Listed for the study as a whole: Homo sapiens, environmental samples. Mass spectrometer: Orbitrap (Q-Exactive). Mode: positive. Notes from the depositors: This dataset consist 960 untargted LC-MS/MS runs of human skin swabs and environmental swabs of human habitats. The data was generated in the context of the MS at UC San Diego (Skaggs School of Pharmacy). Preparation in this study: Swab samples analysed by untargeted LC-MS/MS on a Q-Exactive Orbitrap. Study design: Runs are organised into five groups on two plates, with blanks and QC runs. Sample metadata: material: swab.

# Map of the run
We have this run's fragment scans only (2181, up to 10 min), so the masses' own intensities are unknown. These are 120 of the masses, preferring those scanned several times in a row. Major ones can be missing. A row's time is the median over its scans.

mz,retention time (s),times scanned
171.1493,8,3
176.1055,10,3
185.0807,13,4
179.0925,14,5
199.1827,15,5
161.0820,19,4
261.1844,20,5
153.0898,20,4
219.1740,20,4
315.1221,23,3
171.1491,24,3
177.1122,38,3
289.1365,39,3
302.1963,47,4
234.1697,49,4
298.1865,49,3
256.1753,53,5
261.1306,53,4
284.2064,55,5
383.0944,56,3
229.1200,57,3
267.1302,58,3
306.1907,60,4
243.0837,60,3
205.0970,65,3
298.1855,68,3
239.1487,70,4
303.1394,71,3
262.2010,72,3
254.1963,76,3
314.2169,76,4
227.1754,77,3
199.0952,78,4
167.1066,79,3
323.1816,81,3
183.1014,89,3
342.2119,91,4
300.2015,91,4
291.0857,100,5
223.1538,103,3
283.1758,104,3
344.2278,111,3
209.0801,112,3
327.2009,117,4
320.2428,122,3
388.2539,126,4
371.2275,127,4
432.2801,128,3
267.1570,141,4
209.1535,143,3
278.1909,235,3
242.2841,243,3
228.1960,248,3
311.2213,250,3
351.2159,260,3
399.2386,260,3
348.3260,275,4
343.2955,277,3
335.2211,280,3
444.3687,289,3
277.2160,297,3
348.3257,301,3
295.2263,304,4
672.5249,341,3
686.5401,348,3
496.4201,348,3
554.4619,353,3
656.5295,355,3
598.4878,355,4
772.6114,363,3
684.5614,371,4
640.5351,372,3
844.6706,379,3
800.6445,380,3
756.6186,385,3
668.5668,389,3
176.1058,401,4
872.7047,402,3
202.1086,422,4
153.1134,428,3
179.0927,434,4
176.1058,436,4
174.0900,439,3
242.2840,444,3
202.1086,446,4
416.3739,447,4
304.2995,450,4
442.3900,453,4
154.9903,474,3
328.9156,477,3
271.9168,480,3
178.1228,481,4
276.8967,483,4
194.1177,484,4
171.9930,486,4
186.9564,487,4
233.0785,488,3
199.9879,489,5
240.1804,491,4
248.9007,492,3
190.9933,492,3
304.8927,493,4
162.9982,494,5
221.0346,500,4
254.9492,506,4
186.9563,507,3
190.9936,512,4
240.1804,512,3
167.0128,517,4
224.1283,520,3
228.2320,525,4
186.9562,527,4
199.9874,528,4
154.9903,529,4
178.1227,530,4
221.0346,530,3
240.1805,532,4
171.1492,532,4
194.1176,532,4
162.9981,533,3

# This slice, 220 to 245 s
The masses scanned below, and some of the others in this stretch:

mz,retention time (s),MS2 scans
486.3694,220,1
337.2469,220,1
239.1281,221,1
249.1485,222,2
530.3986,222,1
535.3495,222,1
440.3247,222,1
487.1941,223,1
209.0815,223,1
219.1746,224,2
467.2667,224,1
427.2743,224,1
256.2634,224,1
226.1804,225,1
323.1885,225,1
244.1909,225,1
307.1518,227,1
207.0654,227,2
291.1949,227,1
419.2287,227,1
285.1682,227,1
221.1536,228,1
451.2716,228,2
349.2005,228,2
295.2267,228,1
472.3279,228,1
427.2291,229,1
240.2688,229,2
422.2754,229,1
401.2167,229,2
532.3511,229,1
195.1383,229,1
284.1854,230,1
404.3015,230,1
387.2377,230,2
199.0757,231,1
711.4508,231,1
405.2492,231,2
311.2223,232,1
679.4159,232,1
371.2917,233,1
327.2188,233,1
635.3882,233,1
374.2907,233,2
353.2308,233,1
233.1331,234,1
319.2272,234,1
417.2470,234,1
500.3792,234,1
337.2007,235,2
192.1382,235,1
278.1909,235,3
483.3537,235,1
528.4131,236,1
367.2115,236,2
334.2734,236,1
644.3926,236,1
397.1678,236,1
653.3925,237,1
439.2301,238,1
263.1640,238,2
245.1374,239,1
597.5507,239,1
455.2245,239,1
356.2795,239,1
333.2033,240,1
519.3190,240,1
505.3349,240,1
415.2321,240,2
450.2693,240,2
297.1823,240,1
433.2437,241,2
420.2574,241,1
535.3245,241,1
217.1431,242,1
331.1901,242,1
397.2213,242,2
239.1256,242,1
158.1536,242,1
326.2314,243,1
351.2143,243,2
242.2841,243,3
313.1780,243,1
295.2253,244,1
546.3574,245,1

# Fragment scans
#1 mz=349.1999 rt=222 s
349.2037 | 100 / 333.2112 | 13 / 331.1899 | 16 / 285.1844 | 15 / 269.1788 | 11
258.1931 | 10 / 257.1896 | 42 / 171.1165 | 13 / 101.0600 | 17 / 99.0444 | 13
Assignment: Composition C20H29O5+; not identified further.
Annotated peaks:
99.0444 C5H7O2+
101.0600 C5H9O2+
171.1165 C13H15+ (C7H14O5 lost)
257.1896 C18H25O+ (C2H4O4 lost)
285.1844 C19H25O2+ (CH2O2 + H2O lost)
331.1899 C20H27O4+ (H2O lost)
349.2037 C20H29O5+ (precursor)

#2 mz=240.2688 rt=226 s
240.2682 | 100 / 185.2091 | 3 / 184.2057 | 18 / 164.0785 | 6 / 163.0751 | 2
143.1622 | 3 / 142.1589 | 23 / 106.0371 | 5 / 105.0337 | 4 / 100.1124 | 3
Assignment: Ion C16H34N+, likely [M]+ of C16H34N; structure open. Class: Organonitrogen compounds.
Possible structures for C16H34N [M]+ (probability):
[(E)-but-2-enyl]-tributylazanium, CC=CC[N+](CCCC)(CCCC)CCCC (0.28)
tributyl(2-methylprop-2-enyl)azanium, C=C(C)C[N+](CCCC)(CCCC)CCCC (0.16)
none of these (0.56)
Annotated peaks:
100.1124 C6H14N+ (C10H20 lost)
142.1589 C9H20N+ (C7H14 lost)
184.2057 C12H26N+ (C4H8 lost)
240.2682 C16H34N+ (precursor)

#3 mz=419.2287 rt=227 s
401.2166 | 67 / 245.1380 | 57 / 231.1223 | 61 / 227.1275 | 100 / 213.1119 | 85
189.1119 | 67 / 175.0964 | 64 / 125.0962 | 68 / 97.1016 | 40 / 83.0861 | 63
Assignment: Tentative composition C20H35O9+.
Annotated peaks:
83.0861 C6H11+
97.1016 C7H13+
125.0962 C8H13O+
175.0964 C8H15O4+
189.1119 C9H17O4+
213.1119 C11H17O4+
227.1275 C12H19O4+ (C8H16O5 lost)
231.1223 C11H19O5+ (C9H16O4 lost)
245.1380 C12H21O5+ (C8H14O4 lost)
401.2166 C20H33O8+ (H2O lost)

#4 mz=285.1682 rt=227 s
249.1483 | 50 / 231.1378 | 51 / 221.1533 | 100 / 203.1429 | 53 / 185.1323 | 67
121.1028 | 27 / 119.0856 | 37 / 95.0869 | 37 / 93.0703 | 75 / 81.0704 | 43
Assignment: Ion C15H25O5+, likely [M+H]+ of C15H24O5; structure open.
Annotated peaks:
81.0704 C6H9+
93.0703 C7H9+ (C8H16O5 lost)
119.0856 C9H11+ (C6H14O5 lost)
185.1323 C14H17+
203.1429 C14H19O+
221.1533 C14H21O2+ (CH2O2 + H2O lost)
231.1378 C15H19O2+ (3 H2O lost)
249.1483 C15H21O3+ (2 H2O lost)

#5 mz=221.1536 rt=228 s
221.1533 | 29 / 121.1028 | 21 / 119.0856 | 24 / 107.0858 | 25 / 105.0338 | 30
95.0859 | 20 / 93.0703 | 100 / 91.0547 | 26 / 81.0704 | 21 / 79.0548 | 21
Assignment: Composition C14H21O2+; not identified further.
Annotated peaks:
79.0548 C6H7+ (C8H14O2 lost)
81.0704 C6H9+ (C8H12O2 lost)
91.0547 C7H7+ (C7H14O2 lost)
93.0703 C7H9+ (C7H12O2 lost)
95.0859 C7H11+ (C7H10O2 lost)
105.0338 C7H5O+ (C7H16O lost)
107.0858 C8H11+ (C6H10O2 lost)
119.0856 C9H11+ (C5H10O2 lost)
221.1533 C14H21O2+ (precursor)

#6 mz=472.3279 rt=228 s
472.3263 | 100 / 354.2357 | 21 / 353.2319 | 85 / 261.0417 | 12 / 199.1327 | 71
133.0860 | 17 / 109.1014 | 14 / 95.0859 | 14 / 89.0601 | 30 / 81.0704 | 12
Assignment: Candidate ion formulas, none certain: C25H46NO7+, score 0.24. Small ions: 109.1014 C8H13+, 95.0859 C7H11+, 89.0601 C4H9O2+, 81.0704 C6H9+. Possible markers: 89.0601 (polyethylene glycol unit).

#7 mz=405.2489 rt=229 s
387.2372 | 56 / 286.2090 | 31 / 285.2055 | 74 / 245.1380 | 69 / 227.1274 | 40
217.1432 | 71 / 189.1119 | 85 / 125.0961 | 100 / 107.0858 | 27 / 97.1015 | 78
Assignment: Tentative composition C20H37O8+.
Annotated peaks:
97.1015 C7H13+
107.0858 C8H11+
125.0961 C8H13O+
189.1119 C9H17O4+
217.1432 C11H21O4+ (C9H16O4 lost)
227.1274 C12H19O4+ (C8H18O4 lost)
245.1380 C12H21O5+ (C8H16O3 lost)
285.2055 C16H29O4+ (C4H8O4 lost)
387.2372 C20H35O7+ (H2O lost)

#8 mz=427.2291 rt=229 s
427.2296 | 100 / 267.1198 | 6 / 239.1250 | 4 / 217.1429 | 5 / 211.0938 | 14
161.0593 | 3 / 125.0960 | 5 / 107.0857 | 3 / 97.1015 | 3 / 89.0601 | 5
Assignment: Tentative composition C20H36NaO8+.
Annotated peaks:
89.0601 C4H9O2+
97.1015 C7H13+
107.0857 C8H11+
125.0960 C8H13O+
161.0593 C10H9O2+
211.0938 C9H16NaO4+
217.1429 C11H21O4+
239.1250 C11H20NaO4+ (C9H16O4 lost)
267.1198 C12H20NaO5+ (C8H16O3 lost)
427.2296 C20H36NaO8+ (precursor)

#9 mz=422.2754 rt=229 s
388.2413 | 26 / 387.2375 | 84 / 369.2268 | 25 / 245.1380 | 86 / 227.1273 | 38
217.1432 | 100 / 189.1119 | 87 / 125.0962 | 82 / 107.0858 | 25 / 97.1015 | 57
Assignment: Tentative composition C20H40NO8+.
Annotated peaks:
97.1015 C7H13+
107.0858 C8H11+
125.0962 C8H13O+
189.1119 C9H17O4+
217.1432 C11H21O4+
227.1273 C12H19O4+
245.1380 C12H21O5+ (C8H19NO3 lost)
369.2268 C20H33O6+ (2 H2O + NH3 lost)
387.2375 C20H35O7+ (H2O + NH3 lost)

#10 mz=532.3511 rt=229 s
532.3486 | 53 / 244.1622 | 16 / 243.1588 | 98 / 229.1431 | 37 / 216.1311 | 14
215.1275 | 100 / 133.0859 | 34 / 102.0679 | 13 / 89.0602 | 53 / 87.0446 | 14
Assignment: Ion C27H50NO9+, likely [M+NH4]+ of C27H46O9; structure open.
Annotated peaks:
87.0446 C4H7O2+
89.0602 C4H9O2+
215.1275 C11H19O4+
229.1431 C12H21O4+
243.1588 C13H23O4+
532.3486 C27H50NO9+ (precursor)

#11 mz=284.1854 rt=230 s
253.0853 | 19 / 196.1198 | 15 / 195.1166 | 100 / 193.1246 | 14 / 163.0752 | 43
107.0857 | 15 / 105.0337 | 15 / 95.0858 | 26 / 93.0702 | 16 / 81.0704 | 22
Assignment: Ion C15H26NO4+, likely [M+NH4]+ of C15H22O4; structure open.
Annotated peaks:
81.0704 C6H9+
93.0702 C7H9+ (C8H17NO4 lost)
95.0858 C7H11+ (C8H15NO4 lost)
105.0337 C7H5O+
107.0857 C8H11+ (C7H15NO4 lost)
195.1166 C15H15+

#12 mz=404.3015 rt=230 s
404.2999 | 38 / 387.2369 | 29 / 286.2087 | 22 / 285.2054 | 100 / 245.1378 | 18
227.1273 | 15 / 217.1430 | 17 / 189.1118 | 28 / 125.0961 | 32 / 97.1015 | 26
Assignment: Candidate ion formulas, none certain: C21H42NO6+, score 0.30. Small ions: 97.1015 C7H13+.

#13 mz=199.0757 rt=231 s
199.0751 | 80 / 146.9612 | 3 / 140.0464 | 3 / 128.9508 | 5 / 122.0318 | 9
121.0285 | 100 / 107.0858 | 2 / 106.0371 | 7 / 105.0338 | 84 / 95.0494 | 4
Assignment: Ion C13H11O2+, likely [M+H]+ of C13H10O2; structure open. Class: Benzene and substituted derivatives.
Possible structures for C13H10O2 [M+H]+ (probability):
4-Hydroxybenzophenone, O=C(c1ccccc1)c1ccc(O)cc1 (0.19)
2-Hydroxybenzophenone, O=C(c1ccccc1)c1ccccc1O (0.11)
(3-hydroxyphenyl)-phenylmethanone, O=C(c1ccccc1)c1cccc(O)c1 (0.04)
none of these (0.66)
Annotated peaks:
95.0494 C6H7O+ (C7H4O lost)
105.0338 C7H5O+ (C6H6O lost)
121.0285 C7H5O2+ (C6H6 lost)
199.0751 C13H11O2+ (precursor)

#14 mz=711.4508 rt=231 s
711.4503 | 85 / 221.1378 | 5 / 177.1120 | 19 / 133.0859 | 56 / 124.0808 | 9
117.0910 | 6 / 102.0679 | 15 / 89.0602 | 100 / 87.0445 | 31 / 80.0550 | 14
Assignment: Small ions: 89.0602 C4H9O2+, 87.0445 C4H7O2+. Possible markers: 89.0602 (polyethylene glycol unit).

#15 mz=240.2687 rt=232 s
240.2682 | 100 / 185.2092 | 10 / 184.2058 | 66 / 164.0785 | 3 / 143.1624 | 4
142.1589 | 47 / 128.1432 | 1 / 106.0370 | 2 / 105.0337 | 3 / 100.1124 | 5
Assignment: Ion C16H34N+, likely [M]+ of C16H34N; structure open. Class: Organonitrogen compounds.
Possible structures for C16H34N [M]+ (probability):
[(E)-but-2-enyl]-tributylazanium, CC=CC[N+](CCCC)(CCCC)CCCC (0.28)
tributyl(2-methylprop-2-enyl)azanium, C=C(C)C[N+](CCCC)(CCCC)CCCC (0.16)
none of these (0.56)
Annotated peaks:
100.1124 C6H14N+ (C10H20 lost)
142.1589 C9H20N+ (C7H14 lost)
184.2058 C12H26N+ (C4H8 lost)
240.2682 C16H34N+ (precursor)

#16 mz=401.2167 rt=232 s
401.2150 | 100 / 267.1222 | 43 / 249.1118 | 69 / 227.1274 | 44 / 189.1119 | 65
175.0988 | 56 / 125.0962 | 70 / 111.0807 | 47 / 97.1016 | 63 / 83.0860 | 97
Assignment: [M+H]+ of C20H32O8; a weak lead is (AA-BD)2 cylic, O=C1CCCCC(=O)OCCCCOC(=O)CCCCC(=O)OCCCCO1 or something close to it. This scan alone may not settle the call.
Possible structures (probability):
(AA-BD)2 cylic, O=C1CCCCC(=O)OCCCCOC(=O)CCCCC(=O)OCCCCO1 as [M+H]+ (0.40)
(AA-BD)2 linear, O=C(O)CCCCC(=O)OCCCCOC(=O)CCCCC(=O)OCCCCO as [M+H-H2O]+ (0.03)
none of these (0.57)
Annotated peaks:
83.0860 C6H11+
97.1016 C7H13+
111.0807 C7H11O+
125.0962 C8H13O+
189.1119 C9H17O4+
227.1274 C12H19O4+ (C8H14O4 lost)
267.1222 C14H19O5+ (C6H14O3 lost)
401.2150 C20H33O8+ (precursor)

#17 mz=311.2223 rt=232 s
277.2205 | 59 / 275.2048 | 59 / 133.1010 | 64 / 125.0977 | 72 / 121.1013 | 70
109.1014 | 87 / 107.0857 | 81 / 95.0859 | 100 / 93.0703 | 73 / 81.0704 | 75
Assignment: Composition C18H31O4+; not identified further.
Possible structures for C18H30O4 [M+H]+ (probability):
Sterebin A, CC(=O)C=CC1C(C)(O)C(O)C(O)C2C(C)(C)CCCC21C (0.10)
none of these (0.90)
Annotated peaks:
81.0704 C6H9+
93.0703 C7H9+
95.0859 C7H11+
107.0857 C8H11+
109.1014 C8H13+
121.1013 C9H13+ (C9H18O4 lost)

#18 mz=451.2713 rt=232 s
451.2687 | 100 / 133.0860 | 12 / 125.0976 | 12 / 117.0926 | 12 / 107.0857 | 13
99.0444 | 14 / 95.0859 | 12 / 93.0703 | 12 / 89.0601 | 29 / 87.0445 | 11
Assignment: Tentative composition C21H40NO9+. The selected precursor is its M+1 isotope peak.

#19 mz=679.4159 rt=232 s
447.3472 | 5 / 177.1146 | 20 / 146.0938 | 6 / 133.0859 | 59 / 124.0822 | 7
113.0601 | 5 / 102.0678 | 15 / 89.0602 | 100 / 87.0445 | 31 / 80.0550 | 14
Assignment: Small ions: 113.0601 C6H9O2+, 89.0602 C4H9O2+, 87.0445 C4H7O2+. Possible markers: 89.0602 (polyethylene glycol unit).

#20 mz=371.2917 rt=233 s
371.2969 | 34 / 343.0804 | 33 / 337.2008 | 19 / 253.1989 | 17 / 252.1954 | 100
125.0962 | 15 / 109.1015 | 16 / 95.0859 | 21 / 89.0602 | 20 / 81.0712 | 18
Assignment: Small ions: 109.1015 C8H13+, 95.0859 C7H11+, 89.0602 C4H9O2+. Possible markers: 89.0602 (polyethylene glycol unit).

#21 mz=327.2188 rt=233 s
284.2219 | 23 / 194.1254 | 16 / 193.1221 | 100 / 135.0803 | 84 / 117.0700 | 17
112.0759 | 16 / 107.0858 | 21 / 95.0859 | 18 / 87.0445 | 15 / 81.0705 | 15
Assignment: Small ions: 117.0700 C9H9+, 112.0759 C6H10NO+, 107.0858 C8H11+, 95.0859 C7H11+, 87.0445 C4H7O2+, 81.0705 C6H9+.

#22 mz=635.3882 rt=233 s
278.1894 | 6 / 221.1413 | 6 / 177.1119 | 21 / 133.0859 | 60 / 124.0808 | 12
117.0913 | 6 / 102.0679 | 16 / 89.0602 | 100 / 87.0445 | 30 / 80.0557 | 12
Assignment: Tentatively HO-PEG14-OH, OCCOCCOCCOCCOCCOCCOCCOCCOCCOCCOCCOCCOCCOCCO (C28H58O15, [M+H]+). This scan alone may not settle the call.
Possible structures for C28H58O15 [M+H]+ (probability):
HO-PEG14-OH, OCCOCCOCCOCCOCCOCCOCCOCCOCCOCCOCCOCCOCCOCCO (0.66)
none of these (0.34)
Annotated peaks:
87.0445 C4H7O2+
89.0602 C4H9O2+
117.0913 C6H13O2+
177.1119 C8H17O4+

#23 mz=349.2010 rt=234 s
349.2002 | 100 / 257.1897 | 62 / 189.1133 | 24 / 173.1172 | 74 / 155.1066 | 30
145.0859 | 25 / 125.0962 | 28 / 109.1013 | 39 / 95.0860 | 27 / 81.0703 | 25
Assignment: Composition C20H29O5+; not identified further.
Annotated peaks:
81.0703 C6H9+
95.0860 C7H11+
109.1013 C8H13+
125.0962 C8H13O+
145.0859 C7H13O3+
155.1066 C9H15O2+ (C11H14O3 lost)
173.1172 C9H17O3+ (C11H12O2 lost)
189.1133 C9H17O4+ (C11H12O lost)
257.1897 C18H25O+ (C2H4O4 lost)
349.2002 C20H29O5+ (precursor)

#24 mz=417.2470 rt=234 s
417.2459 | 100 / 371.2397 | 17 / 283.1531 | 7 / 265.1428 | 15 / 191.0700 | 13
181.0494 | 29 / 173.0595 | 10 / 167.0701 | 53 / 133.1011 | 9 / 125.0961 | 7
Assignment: No annotation.

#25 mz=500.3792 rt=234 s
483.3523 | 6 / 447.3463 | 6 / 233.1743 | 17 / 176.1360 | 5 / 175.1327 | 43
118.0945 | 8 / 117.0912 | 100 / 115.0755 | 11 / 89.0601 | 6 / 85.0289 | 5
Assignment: Likely PPG (8), CC(O)COC(C)COC(C)COC(C)COC(C)COC(C)COC(C)COC(C)CO (C24H50O9, [M+NH4]+). Class: Organooxygen compounds.
Possible structures for C24H50O9 [M+NH4]+ (probability):
PPG (8), CC(O)COC(C)COC(C)COC(C)COC(C)COC(C)COC(C)COC(C)CO (0.75)
OCCCOCCCOCCCOCCCOCCCOCCCOCCCOCCCO (0.05)
CC(O)COC(C)COC(C)COC(C)COCC(C)OCC(C)OCC(C)OCC(C)O (0.04)
none of these (0.16)
Annotated peaks:
85.0289 C4H5O2+
89.0601 C4H9O2+ (*COC(C)CO)
115.0755 C6H11O2+
117.0912 C6H13O2+
175.1327 C9H19O3+
233.1743 C12H25O4+
483.3523 C24H51O9+ (NH3 lost)

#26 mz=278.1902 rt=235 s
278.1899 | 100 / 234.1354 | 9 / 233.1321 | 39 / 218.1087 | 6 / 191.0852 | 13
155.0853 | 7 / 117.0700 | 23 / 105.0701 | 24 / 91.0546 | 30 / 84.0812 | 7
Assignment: Putatively Amitriptyline (C20H23N, [M+H]+): CN(C)CCC=C1c2ccccc2CCc2ccccc21.
Annotated peaks:
84.0812 C5H10N+ (C15H14 lost)
91.0546 C7H7+ benzyl/tropylium
105.0701 C8H9+ (C12H15N lost)
117.0700 C9H9+ (C11H15N lost)
155.0853 C12H11+ (C8H13N lost)
191.0852 C15H11+ (C5H13N lost)
218.1087 C17H14+•
233.1321 C18H17+ (C2H7N lost)
278.1899 C20H24N+ (precursor)

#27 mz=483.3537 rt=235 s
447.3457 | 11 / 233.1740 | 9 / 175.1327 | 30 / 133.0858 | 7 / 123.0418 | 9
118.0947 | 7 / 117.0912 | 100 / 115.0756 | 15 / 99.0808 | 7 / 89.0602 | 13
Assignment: Appears at about the same time as scan 25, and the two masses fit one molecule, C24H50O9, as [M+NH4]+ there and [M+H]+ here. Tentatively PPG (8), CC(O)COC(C)COC(C)COC(C)COC(C)COC(C)COC(C)COC(C)CO (C24H50O9, [M+H]+). This scan alone may not settle the call.
Possible structures for C24H50O9 [M+H]+ (probability):
PPG (8), CC(O)COC(C)COC(C)COC(C)COC(C)COC(C)COC(C)COC(C)CO (0.57)
OCCCOCCCOCCCOCCCOCCCOCCCOCCCOCCCO (0.03)
none of these (0.40)
Annotated peaks:
89.0602 C4H9O2+
99.0808 C6H11O+
115.0756 C6H11O2+
117.0912 C6H13O2+
175.1327 C9H19O3+
233.1740 C12H25O4+

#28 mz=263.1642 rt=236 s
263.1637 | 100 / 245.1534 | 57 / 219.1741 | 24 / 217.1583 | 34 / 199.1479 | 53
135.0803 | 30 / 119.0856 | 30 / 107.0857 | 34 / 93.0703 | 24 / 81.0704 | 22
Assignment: Composition C16H23O3+; not identified further.
Annotated peaks:
81.0704 C6H9+ (C10H14O3 lost)
93.0703 C7H9+ (C9H14O3 lost)
107.0857 C8H11+ (C8H12O3 lost)
119.0856 C9H11+ (C7H12O3 lost)
135.0803 C9H11O+ (C7H12O2 lost)
199.1479 C15H19+ (CH2O2 + H2O lost)
217.1583 C15H21O+ (CH2O2 lost)
219.1741 C15H23O+ (CO2 lost)
245.1534 C16H21O2+ (H2O lost)
263.1637 C16H23O3+ (precursor)

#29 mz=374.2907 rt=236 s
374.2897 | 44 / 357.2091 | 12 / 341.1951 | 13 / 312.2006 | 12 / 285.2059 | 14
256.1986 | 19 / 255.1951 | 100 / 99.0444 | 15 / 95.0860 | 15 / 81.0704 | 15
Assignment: Tentative composition C20H40NO5+. This scan alone may not settle the call.
Annotated peaks:
81.0704 C6H9+
95.0860 C7H11+
99.0444 C5H7O2+
255.1951 C15H27O3+ (C5H13NO2 lost)
285.2059 C16H29O4+ (C4H11NO lost)
374.2897 C20H40NO5+ (precursor)

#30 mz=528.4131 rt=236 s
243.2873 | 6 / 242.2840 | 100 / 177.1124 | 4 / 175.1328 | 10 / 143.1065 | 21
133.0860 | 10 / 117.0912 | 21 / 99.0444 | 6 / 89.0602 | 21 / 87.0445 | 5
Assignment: Tentative composition C26H58NO9+. This scan alone may not settle the call.
Annotated peaks:
87.0445 C4H7O2+
89.0602 C4H9O2+
99.0444 C5H7O2+
117.0912 C6H13O2+
143.1065 C8H15O2+
175.1328 C9H19O3+
177.1124 C8H17O4+
242.2840 C16H36N+

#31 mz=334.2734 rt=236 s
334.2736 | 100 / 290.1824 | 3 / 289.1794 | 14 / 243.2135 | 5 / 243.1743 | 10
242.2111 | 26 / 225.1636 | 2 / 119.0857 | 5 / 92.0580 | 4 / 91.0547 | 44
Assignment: Ion C21H36NO2+, likely [M]+ of C21H36NO2; structure open.
Possible structures for C21H36NO2 [M]+ (probability):
C[N+](C)(CCCCCCCCCCCC(=O)O)Cc1ccccc1 (in silico) (0.21)
none of these (0.79)
Annotated peaks:
91.0547 C7H7+
119.0857 C9H11+
242.2111 C14H28NO2+ (C7H8 lost)
334.2736 C21H36NO2+ (precursor)

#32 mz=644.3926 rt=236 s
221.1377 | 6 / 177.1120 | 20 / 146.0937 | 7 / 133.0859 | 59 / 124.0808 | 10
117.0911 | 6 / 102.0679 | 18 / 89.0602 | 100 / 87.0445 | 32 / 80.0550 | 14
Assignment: Small ions: 89.0602 C4H9O2+, 87.0445 C4H7O2+. Possible markers: 89.0602 (polyethylene glycol unit).

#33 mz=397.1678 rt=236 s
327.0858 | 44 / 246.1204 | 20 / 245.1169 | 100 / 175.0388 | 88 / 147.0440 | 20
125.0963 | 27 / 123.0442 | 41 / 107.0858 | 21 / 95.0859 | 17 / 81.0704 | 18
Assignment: Small ions: 107.0858 C8H11+, 95.0859 C7H11+, 81.0704 C6H9+.

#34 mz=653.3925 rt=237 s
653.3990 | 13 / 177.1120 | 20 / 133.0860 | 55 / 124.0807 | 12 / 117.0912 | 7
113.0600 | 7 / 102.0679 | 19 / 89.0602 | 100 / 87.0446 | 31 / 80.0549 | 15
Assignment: Tentative composition C28H61O16+. This ion alone may not settle the call.
Annotated peaks:
87.0446 C4H7O2+
89.0602 C4H9O2+
113.0600 C6H9O2+
117.0912 C6H13O2+
177.1120 C8H17O4+
653.3990 C28H61O16+ (precursor)

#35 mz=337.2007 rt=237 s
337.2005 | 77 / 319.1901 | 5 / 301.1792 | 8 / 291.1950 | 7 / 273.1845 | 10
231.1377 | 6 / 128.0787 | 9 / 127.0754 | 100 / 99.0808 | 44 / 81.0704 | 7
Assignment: Tentative composition C19H29O5+.
Annotated peaks:
81.0704 C6H9+
99.0808 C6H11O+
127.0754 C7H11O2+
231.1377 C15H19O2+ (C4H10O3 lost)
273.1845 C18H25O2+ (CH2O2 + H2O lost)
291.1950 C18H27O3+ (CH2O2 lost)
301.1792 C19H25O3+ (2 H2O lost)
319.1901 C19H27O4+ (H2O lost)
337.2005 C19H29O5+ (precursor)

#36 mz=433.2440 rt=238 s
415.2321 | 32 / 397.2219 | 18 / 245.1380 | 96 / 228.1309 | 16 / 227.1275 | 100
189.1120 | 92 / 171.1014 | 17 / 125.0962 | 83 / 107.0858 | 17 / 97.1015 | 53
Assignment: Tentative composition C21H37O9+.
Annotated peaks:
97.1015 C7H13+
107.0858 C8H11+
125.0962 C8H13O+
171.1014 C9H15O3+
189.1120 C9H17O4+
227.1275 C12H19O4+
245.1380 C12H21O5+ (C9H16O4 lost)
397.2219 C21H33O7+ (2 H2O lost)
415.2321 C21H35O8+ (H2O lost)

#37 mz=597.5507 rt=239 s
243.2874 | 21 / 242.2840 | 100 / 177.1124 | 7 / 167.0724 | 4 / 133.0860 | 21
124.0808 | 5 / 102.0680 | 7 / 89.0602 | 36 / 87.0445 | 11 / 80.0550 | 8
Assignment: Small ions: 89.0602 C4H9O2+, 87.0445 C4H7O2+. Possible markers: 89.0602 (polyethylene glycol unit).

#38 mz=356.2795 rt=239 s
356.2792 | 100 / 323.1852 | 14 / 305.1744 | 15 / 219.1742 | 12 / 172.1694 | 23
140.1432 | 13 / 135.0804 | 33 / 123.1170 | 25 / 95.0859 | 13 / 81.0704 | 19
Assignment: Composition C20H38NO4+; not identified further.
Annotated peaks:
81.0704 C6H9+
95.0859 C7H11+
123.1170 C9H15+
135.0804 C9H11O+
172.1694 C10H22NO+ (C10H16O3 lost)
356.2792 C20H38NO4+ (precursor)

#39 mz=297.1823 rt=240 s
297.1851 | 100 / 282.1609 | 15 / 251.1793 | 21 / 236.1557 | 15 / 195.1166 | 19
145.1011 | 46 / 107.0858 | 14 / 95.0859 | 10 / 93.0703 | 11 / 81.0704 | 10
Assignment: Composition C20H25O2+; not identified further. Class: Prenol lipids.
Annotated peaks:
81.0704 C6H9+
93.0703 C7H9+
95.0859 C7H11+
107.0858 C8H11+ (C12H14O2 lost)
145.1011 C11H13+ (C9H12O2 lost)
195.1166 C15H15+ (C5H10O2 lost)
236.1557 C18H20+•
251.1793 C19H23+ (CH2O2 lost)
282.1609 C19H22O2+•
297.1851 C20H25O2+ (precursor)

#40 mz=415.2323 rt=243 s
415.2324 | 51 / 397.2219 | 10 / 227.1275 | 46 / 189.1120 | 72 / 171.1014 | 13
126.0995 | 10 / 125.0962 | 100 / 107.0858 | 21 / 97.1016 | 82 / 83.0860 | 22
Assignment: Composition C21H35O8+; not identified further.
Annotated peaks:
83.0860 C6H11+
97.1016 C7H13+
107.0858 C8H11+
125.0962 C8H13O+
171.1014 C9H15O3+
189.1120 C9H17O4+
227.1275 C12H19O4+ (C9H16O4 lost)
397.2219 C21H33O7+ (H2O lost)
415.2324 C21H35O8+ (precursor)

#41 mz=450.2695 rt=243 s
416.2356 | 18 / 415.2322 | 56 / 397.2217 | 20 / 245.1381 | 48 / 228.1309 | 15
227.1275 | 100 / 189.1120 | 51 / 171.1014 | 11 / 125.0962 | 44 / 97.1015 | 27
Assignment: Tentative composition C21H40NO9+.
Annotated peaks:
97.1015 C7H13+
125.0962 C8H13O+
171.1014 C9H15O3+
189.1120 C9H17O4+
227.1275 C12H19O4+
245.1381 C12H21O5+
397.2217 C21H33O7+ (2 H2O + NH3 lost)
415.2322 C21H35O8+ (H2O + NH3 lost)

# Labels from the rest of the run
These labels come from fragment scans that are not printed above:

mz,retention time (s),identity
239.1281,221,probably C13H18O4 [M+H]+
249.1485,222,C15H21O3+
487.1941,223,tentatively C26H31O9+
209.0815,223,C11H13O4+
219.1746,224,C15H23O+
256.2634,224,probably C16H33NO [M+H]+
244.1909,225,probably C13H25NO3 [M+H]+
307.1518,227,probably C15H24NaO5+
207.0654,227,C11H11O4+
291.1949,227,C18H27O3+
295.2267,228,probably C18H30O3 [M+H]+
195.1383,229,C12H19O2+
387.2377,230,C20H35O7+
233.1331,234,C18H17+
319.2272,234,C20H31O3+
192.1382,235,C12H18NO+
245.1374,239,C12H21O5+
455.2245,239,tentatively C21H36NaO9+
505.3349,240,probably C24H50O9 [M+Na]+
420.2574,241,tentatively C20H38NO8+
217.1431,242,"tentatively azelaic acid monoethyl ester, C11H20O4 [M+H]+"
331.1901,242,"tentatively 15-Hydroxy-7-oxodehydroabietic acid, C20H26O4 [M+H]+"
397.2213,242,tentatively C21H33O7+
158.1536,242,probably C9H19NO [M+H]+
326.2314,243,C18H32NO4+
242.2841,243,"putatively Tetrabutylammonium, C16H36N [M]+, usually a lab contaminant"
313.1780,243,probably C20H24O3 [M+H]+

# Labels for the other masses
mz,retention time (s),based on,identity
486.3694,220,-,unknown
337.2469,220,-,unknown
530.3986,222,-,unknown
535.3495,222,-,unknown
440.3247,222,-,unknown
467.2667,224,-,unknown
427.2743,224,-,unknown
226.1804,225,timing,probably [M+H-H2O]+ of the molecule that gives 244.1909 (C13H25NO3)
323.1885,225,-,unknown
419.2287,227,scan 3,tentatively C20H35O9+
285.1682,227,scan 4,probably C15H24O5 [M+H]+
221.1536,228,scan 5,C14H21O2+
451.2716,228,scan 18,perhaps an isotope peak of C21H40NO9+
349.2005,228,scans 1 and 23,C20H29O5+
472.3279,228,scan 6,unknown
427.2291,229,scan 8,tentatively C20H36NaO8+
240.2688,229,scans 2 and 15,probably C16H34N [M]+
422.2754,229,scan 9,tentatively C20H40NO8+
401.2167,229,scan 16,"tentatively (AA-BD)2 cylic or an isomer, C20H32O8 [M+H]+, usually a lab contaminant"
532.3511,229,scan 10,probably C27H46O9 [M+NH4]+
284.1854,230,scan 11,probably C15H22O4 [M+NH4]+
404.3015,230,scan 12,unknown
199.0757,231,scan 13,probably C13H10O2 [M+H]+
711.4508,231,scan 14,unknown
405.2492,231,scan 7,tentatively C20H37O8+
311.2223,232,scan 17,C18H31O4+
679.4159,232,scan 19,unknown
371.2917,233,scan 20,unknown
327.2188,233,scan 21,unknown
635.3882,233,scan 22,"tentatively HO-PEG14-OH, C28H58O15 [M+H]+, usually a lab contaminant"
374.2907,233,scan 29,tentatively C20H40NO5+
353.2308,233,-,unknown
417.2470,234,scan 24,unknown
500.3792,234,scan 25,"likely PPG (8), C24H50O9 [M+NH4]+, usually a lab contaminant"
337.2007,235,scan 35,tentatively C19H29O5+
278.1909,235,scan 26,"putatively Amitriptyline, C20H23N [M+H]+"
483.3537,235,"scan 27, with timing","probably [M+H]+ of the molecule that gives 500.3792 (likely PPG (8)), usually a lab contaminant"
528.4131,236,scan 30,tentatively C26H58NO9+
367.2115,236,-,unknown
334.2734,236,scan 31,probably C21H36NO2 [M]+
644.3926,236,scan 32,unknown
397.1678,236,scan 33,unknown
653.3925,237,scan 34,tentatively C28H61O16+
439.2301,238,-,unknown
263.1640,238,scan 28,C16H23O3+
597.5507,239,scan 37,unknown
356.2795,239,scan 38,C20H38NO4+
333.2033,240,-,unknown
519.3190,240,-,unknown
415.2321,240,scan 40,C21H35O8+
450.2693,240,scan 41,tentatively C21H40NO9+
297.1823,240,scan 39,C20H25O2+
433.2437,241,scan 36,tentatively C21H37O9+
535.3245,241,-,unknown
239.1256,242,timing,probably [M+Na]+ of the molecule that gives 217.1431 (tentatively azelaic acid monoethyl ester)
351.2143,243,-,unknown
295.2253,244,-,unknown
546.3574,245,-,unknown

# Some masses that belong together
- At 225 s, 2 masses probably come from one molecule, C13H25NO3: 244.1909 [M+H]+ and 226.1804 [M+H-H2O]+.
- At 234 s, 2 masses probably come from one molecule, likely PPG (8) (C24H50O9), usually a lab contaminant: 500.3792 [M+NH4]+ and 483.3537 [M+H]+.
- At 242 s, 2 masses probably come from one molecule, tentatively azelaic acid monoethyl ester (C11H20O4): 217.1431 [M+H]+ and 239.1256 [M+Na]+.